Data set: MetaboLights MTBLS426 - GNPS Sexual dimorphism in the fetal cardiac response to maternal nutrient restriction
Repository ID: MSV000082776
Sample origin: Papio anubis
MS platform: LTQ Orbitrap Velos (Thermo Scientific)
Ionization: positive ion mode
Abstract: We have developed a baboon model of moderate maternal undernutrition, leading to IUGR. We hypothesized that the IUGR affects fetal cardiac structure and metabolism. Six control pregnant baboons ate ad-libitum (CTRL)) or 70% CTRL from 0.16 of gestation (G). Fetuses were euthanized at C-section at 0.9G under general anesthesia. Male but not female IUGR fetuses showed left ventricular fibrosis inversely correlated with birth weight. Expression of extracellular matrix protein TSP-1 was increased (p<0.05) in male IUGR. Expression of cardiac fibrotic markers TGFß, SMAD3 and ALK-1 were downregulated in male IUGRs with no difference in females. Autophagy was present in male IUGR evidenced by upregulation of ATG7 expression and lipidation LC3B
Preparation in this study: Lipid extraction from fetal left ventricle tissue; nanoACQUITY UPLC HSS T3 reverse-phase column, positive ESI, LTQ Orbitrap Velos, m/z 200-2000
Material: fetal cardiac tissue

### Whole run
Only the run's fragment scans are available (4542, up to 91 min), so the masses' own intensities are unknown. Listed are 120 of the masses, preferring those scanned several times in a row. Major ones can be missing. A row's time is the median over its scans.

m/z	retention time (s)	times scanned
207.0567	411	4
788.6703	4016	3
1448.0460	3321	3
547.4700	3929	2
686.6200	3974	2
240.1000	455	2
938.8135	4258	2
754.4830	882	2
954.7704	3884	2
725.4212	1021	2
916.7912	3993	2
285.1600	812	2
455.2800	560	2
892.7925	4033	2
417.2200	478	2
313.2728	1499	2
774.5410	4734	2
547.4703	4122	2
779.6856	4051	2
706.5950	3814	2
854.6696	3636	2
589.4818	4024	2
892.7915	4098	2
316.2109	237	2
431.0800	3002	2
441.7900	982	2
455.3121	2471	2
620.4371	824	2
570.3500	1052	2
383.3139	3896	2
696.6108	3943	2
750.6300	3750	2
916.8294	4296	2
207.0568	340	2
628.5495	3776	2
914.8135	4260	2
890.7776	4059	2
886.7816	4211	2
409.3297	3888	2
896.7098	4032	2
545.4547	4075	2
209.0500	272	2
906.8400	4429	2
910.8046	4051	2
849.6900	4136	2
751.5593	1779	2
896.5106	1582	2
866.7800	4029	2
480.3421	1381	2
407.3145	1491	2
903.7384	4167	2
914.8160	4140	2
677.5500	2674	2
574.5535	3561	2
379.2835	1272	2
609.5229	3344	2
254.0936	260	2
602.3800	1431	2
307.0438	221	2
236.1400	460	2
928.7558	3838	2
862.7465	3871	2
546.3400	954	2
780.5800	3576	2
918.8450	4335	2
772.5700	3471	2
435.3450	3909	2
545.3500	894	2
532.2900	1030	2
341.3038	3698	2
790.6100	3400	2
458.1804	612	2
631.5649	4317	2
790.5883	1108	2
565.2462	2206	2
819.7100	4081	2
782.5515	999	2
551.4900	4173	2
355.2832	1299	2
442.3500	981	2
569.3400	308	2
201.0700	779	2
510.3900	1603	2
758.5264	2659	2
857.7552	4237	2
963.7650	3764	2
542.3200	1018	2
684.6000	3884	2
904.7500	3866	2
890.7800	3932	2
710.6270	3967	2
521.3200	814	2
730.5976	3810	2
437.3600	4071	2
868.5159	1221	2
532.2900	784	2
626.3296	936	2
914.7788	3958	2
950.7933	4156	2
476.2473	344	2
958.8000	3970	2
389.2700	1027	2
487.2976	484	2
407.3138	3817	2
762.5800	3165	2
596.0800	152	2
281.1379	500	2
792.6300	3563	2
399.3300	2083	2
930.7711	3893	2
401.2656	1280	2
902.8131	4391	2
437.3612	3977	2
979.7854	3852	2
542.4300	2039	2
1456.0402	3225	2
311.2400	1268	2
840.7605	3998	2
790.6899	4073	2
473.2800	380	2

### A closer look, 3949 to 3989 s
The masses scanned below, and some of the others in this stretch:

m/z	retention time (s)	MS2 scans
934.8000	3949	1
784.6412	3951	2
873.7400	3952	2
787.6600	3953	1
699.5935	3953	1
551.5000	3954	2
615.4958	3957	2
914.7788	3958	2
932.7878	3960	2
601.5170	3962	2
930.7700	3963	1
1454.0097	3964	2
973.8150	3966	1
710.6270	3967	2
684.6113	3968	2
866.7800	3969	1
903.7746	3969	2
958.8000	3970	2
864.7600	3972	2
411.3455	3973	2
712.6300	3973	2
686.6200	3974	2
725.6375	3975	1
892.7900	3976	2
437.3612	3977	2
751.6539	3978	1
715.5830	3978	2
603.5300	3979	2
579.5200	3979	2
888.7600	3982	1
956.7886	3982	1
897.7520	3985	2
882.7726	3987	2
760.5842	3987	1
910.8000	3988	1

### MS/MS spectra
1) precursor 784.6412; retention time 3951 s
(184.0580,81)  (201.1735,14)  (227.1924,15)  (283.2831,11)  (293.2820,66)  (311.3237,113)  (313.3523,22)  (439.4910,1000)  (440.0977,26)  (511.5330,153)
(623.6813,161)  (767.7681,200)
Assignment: The ion is C49H86NO6+. This scan alone may not settle the call.

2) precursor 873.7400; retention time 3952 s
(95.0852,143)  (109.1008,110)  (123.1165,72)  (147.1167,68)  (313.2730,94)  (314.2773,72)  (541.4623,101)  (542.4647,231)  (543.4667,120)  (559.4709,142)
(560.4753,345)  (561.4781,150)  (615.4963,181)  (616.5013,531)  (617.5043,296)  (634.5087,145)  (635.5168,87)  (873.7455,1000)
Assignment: Low-mass fragments fit 147.1167 C11H15+, 123.1165 C9H15+, 109.1008 C8H13+, 95.0852 C7H11+.

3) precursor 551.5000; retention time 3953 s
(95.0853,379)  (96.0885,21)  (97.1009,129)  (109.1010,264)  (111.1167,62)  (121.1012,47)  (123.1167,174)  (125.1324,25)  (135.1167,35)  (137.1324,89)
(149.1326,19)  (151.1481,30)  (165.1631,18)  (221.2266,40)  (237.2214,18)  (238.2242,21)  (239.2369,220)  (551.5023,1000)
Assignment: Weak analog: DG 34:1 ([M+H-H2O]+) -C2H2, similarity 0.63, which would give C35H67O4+. Formula candidates: C35H67O4+ 0.65. If C35H67O4+: peaks explained: 239.2369 C16H31O+, 237.2214 C16H29O+, 221.2266 C16H29+, 165.1631 C12H21+, 151.1481 C11H19+, 149.1326 C11H17+, 137.1324 C10H17+, 135.1167 C10H15+, 125.1324 C9H17+, 123.1167 C9H15+, 121.1012 C9H13+, 111.1167 C8H15+, 109.1010 C8H13+, 97.1009 C7H13+, 95.0853 C7H11+.

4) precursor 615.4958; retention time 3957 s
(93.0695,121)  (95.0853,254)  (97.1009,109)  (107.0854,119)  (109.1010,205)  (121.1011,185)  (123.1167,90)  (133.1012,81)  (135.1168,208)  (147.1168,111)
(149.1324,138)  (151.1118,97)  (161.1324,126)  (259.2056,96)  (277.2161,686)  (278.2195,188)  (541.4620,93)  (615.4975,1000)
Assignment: Best ion formula, uncertain: C39H67O5+.
Fragment ions: 93.0695 C7H9+; 95.0853 C7H11+; 97.1009 C7H13+; 107.0854 C8H11+; 109.1010 C8H13+; 121.1011 C9H13+; 123.1167 C9H15+; 133.1012 C10H13+; 135.1168 C10H15+; 147.1168 C11H15+; 149.1324 C11H17+; 151.1118 C10H15O+; 161.1324 C12H17+; 259.2056 C18H27O+; 277.2161 C18H29O2+; 541.4620 C36H61O3+ (C3H6O2 lost); 615.4975 C39H67O5+ precursor

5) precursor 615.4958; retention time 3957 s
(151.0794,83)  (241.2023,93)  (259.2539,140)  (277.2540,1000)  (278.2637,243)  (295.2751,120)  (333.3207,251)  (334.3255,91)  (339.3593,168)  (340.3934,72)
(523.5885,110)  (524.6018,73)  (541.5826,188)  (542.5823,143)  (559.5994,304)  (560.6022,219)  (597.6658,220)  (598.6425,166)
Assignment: Best ion formula, uncertain: C39H67O5+. This scan alone may not settle the call. Some main peaks are unassigned, so the spectrum may be mixed.

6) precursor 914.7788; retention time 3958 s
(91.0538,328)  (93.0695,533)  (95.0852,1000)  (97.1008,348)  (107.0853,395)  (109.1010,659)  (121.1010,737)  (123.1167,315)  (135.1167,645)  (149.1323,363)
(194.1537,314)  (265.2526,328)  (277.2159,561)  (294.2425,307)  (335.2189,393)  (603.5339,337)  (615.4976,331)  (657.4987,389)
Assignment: The ion is C57H104NO7+. This ion alone may not settle the call. Estimated probability 0.90.
Fragment ions: 91.0538 C7H7+; 93.0695 C7H9+; 95.0852 C7H11+; 97.1008 C7H13+; 107.0853 C8H11+; 109.1010 C8H13+; 121.1010 C9H13+; 123.1167 C9H15+; 135.1167 C10H15+; 149.1323 C11H17+; 194.1537 C12H20NO+; 265.2526 C18H33O+; 277.2159 C18H29O2+; 294.2425 C18H32NO2+; 603.5339 C39H71O4+; 615.4976 C39H67O5+; 657.4987 C40H67NO6+•

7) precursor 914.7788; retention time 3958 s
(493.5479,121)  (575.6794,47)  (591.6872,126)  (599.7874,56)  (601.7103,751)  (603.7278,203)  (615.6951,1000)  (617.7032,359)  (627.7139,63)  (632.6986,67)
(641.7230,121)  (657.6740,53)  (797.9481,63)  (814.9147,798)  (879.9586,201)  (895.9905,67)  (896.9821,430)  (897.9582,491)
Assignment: Best ion formula, uncertain: C57H104NO7+. This ion alone may not settle the call.

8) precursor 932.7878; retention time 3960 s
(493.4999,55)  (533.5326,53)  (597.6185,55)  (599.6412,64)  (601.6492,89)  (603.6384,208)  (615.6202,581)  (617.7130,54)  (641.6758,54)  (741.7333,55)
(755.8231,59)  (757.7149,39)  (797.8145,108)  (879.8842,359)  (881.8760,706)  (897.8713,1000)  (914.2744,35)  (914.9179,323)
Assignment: The ion is C57H106NO8+. This scan alone may not settle the call. Some main peaks are unassigned, so the spectrum may be mixed.

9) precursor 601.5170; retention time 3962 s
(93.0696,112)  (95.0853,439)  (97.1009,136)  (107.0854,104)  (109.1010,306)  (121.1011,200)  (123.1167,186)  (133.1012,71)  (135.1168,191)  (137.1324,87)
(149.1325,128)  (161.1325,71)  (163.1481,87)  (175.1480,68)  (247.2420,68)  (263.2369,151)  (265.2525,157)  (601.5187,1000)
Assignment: C39H69O4+; most likely C39H70O5 as [M+H-H2O]+. No structure assigned. Estimated probability 0.85.
Fragment ions: 93.0696 C7H9+; 95.0853 C7H11+; 97.1009 C7H13+; 107.0854 C8H11+; 109.1010 C8H13+; 121.1011 C9H13+; 123.1167 C9H15+; 133.1012 C10H13+; 135.1168 C10H15+; 137.1324 C10H17+; 149.1325 C11H17+; 161.1325 C12H17+; 163.1481 C12H19+; 175.1480 C13H19+; 247.2420 C18H31+; 263.2369 C18H31O+; 265.2525 C18H33O+; 601.5187 C39H69O4+ precursor

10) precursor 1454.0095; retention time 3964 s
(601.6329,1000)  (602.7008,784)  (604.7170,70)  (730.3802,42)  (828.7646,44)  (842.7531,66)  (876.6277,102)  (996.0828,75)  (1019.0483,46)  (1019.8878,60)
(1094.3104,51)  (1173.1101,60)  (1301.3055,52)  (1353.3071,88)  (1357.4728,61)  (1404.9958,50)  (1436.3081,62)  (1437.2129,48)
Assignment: Best ion formula, uncertain: C81H147O17P2+. This ion alone may not settle the call. Some main peaks are unassigned, so the spectrum may be mixed.

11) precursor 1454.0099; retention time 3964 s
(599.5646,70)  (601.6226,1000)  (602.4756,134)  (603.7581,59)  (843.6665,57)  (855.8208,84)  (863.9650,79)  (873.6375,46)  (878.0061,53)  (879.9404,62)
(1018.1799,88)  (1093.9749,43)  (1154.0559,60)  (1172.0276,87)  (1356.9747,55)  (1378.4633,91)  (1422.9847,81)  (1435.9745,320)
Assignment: Best ion formula, uncertain: C81H147O17P2+. This ion alone may not settle the call. Some main peaks are unassigned, so the spectrum may be mixed.

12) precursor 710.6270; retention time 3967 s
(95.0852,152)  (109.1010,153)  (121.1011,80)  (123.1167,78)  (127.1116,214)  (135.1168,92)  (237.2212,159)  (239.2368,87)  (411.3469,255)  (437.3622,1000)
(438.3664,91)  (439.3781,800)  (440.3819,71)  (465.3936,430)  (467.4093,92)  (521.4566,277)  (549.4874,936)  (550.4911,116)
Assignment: Lipid: TG 40:1 (C43H80O6, [M+NH4]+). Sum composition; the individual chains are not resolved.
Fragment ions: 95.0852 C7H11+; 109.1010 C8H13+; 121.1011 C9H13+; 123.1167 C9H15+; 127.1116 C8H15O+; 135.1168 C10H15+; 237.2212 C16H29O+; 239.2368 C16H31O+; 411.3469 C25H47O4+; 437.3622 C27H49O4+; 439.3781 C27H51O4+; 465.3936 C29H53O4+; 467.4093 C29H55O4+; 521.4566 C33H61O4+; 549.4874 C35H65O4+

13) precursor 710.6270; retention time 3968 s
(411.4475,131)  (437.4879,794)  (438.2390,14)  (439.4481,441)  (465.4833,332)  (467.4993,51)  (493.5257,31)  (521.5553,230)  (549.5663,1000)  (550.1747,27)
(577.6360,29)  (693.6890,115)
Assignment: The ion is C43H84NO6+. This scan alone may not settle the call.

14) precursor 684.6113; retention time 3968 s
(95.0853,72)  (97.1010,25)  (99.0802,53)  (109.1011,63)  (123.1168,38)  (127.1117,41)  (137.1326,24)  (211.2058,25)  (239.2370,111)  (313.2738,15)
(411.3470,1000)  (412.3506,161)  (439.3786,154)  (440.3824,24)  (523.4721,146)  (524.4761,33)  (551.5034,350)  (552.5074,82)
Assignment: Lipid: TG 38:0 (C41H78O6, [M+NH4]+).
Fragment ions: 95.0853 C7H11+; 99.0802 C6H11O+; 109.1011 C8H13+; 127.1117 C8H15O+; 239.2370 C16H31O+; 411.3470 C25H47O4+; 439.3786 C27H51O4+; 523.4721 C33H63O4+; 551.5034 C35H67O4+

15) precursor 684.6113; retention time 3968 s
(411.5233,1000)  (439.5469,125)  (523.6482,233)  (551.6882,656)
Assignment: Best ion formula, uncertain: C41H82NO6+.

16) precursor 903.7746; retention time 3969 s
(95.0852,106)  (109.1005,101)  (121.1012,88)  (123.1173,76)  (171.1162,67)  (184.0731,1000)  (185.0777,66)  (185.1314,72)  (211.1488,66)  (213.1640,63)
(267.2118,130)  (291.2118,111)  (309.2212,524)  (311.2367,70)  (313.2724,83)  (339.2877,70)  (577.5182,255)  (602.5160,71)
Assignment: Low-mass fragments fit 171.1162 C13H15+, 123.1173 C9H15+, 121.1012 C9H13+, 109.1005 C8H13+, 95.0852 C7H11+.

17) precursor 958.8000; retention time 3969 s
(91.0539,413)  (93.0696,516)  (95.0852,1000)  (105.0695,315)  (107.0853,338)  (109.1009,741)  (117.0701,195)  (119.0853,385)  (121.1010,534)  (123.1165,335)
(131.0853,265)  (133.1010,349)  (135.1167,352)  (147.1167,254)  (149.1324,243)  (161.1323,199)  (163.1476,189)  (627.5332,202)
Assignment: Low-mass fragments fit 163.1476 C12H19+, 161.1323 C12H17+, 149.1324 C11H17+, 147.1167 C11H15+, 135.1167 C10H15+, 133.1010 C10H13+, 131.0853 C10H11+, 123.1165 C9H15+, 121.1010 C9H13+, 119.0853 C9H11+, 117.0701 C9H9+, 109.1009 C8H13+, 107.0853 C8H11+, 105.0695 C8H9+, 95.0852 C7H11+, 93.0696 C7H9+, 91.0539 C7H7+. Often a marker: 91.0539 (benzyl or tropylium); isomers are possible.

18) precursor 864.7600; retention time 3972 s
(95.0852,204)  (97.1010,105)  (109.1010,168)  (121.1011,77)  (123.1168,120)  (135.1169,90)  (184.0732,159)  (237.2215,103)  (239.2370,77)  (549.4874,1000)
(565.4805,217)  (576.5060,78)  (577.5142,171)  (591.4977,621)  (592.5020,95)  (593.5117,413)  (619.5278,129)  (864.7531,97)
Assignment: Best ion formula, uncertain: C53H102NO7+.
Fragment ions: 95.0852 C7H11+; 97.1010 C7H13+; 109.1010 C8H13+; 121.1011 C9H13+; 123.1168 C9H15+; 135.1169 C10H15+; 237.2215 C16H29O+; 239.2370 C16H31O+; 549.4874 C35H65O4+; 565.4805 C35H65O5+; 591.4977 C37H67O5+; 593.5117 C37H69O5+; 619.5278 C39H71O5+

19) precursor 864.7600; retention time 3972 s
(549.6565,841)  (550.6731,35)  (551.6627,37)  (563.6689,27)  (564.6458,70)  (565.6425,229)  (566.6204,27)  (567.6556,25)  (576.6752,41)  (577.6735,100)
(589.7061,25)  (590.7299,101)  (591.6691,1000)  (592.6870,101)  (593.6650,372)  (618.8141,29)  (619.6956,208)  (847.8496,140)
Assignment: The ion is C53H102NO7+. This scan alone may not settle the call.

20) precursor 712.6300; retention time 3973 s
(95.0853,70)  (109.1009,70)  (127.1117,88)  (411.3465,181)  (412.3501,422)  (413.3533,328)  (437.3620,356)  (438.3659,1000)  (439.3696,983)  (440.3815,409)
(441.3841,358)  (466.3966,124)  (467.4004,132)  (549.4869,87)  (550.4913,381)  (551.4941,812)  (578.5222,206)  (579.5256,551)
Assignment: Low-mass fragments fit 127.1117 C8H15O+, 109.1009 C8H13+, 95.0853 C7H11+.

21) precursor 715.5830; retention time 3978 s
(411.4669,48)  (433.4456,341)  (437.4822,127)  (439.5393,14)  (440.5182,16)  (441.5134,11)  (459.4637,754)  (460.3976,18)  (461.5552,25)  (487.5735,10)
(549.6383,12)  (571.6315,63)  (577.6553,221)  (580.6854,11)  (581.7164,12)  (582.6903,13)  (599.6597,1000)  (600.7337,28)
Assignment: The ion is C43H80NaO6+. This scan alone may not settle the call.

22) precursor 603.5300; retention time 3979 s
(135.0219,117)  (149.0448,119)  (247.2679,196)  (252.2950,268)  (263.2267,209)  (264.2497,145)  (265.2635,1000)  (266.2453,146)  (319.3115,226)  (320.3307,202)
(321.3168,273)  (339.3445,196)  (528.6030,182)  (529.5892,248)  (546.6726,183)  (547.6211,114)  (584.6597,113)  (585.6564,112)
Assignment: The ion is C39H71O4+. This scan alone may not settle the call. Some main peaks are unassigned, so the spectrum may be mixed.

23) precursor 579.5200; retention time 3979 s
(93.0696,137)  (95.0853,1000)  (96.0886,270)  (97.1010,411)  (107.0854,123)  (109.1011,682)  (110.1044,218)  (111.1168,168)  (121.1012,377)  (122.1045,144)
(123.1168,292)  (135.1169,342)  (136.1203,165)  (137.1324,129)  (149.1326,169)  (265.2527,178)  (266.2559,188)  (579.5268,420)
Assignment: Low-mass fragments fit 149.1326 C11H17+, 137.1324 C10H17+, 135.1169 C10H15+, 123.1168 C9H15+, 121.1012 C9H13+, 111.1168 C8H15+, 109.1011 C8H13+, 107.0854 C8H11+, 97.1010 C7H13+, 95.0853 C7H11+, 93.0696 C7H9+.

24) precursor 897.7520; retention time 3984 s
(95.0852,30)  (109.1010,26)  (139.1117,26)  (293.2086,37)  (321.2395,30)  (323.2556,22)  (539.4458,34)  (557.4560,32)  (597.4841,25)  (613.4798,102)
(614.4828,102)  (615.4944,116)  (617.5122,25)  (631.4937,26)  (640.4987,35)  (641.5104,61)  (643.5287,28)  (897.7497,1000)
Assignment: Best ion formula, uncertain: C57H101O7+.
Fragment ions: 95.0852 C7H11+; 109.1010 C8H13+; 139.1117 C9H15O+; 539.4458 C36H59O3+; 557.4560 C36H61O4+; 597.4841 C39H65O4+; 613.4798 C39H65O5+; 615.4944 C39H67O5+; 617.5122 C39H69O5+; 631.4937 C39H67O6+; 641.5104 C41H69O5+; 643.5287 C41H71O5+; 897.7497 C57H101O7+ precursor

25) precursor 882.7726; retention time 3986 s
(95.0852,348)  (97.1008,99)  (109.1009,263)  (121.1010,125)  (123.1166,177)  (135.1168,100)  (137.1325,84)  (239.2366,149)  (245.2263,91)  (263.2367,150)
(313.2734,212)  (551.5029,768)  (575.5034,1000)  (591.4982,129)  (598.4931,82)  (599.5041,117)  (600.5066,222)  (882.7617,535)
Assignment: Best ion formula, uncertain: C53H104NO8+. Estimated probability 0.49.
Fragment ions: 95.0852 C7H11+; 97.1008 C7H13+; 109.1009 C8H13+; 121.1010 C9H13+; 123.1166 C9H15+; 135.1168 C10H15+; 137.1325 C10H17+; 239.2366 C16H31O+; 245.2263 C18H29+; 263.2367 C18H31O+; 313.2734 C19H37O3+; 551.5029 C35H67O4+

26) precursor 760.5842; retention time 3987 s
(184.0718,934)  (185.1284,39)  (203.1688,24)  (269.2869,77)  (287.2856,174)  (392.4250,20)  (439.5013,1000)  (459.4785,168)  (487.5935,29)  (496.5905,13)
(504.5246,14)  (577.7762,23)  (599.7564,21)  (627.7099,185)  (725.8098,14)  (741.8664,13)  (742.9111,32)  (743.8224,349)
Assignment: Lipid: PC 34:1 (C42H82NO8P, [M+H]+).

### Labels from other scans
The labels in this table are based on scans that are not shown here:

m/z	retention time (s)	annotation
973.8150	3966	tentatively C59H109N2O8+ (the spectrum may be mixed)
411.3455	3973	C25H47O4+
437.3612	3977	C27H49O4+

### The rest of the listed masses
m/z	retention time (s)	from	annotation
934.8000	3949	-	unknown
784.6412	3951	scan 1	probably C49H86NO6+
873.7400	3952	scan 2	unknown
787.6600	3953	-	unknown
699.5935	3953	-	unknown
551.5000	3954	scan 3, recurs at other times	unknown (perhaps background, or a peak's tail)
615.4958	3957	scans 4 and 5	tentatively C39H67O5+
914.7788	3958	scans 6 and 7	probably C57H104NO7+
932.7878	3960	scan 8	probably C57H106NO8+ (the spectrum may be mixed)
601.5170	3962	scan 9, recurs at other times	probably C39H70O5 [M+H-H2O]+ (perhaps background, or a peak's tail)
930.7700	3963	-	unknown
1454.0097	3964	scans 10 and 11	tentatively C81H147O17P2+ (the spectrum may be mixed)
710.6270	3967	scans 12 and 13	TG 40:1, C43H80O6 [M+NH4]+
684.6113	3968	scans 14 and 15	TG 38:0, C41H78O6 [M+NH4]+
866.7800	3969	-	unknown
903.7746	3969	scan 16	unknown
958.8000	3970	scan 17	unknown
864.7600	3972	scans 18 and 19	tentatively C53H102NO7+
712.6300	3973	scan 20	unknown
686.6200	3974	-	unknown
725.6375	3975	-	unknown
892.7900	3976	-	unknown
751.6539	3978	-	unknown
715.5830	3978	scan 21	probably C43H80NaO6+
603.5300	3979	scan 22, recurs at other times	probably C39H71O4+ (the spectrum may be mixed) (perhaps background, or a peak's tail)
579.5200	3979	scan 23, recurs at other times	unknown (perhaps background, or a peak's tail)
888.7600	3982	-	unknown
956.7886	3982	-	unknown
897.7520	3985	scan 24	tentatively C57H101O7+
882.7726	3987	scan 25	tentatively C53H104NO8+
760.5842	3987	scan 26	PC 34:1, C42H82NO8P [M+H]+
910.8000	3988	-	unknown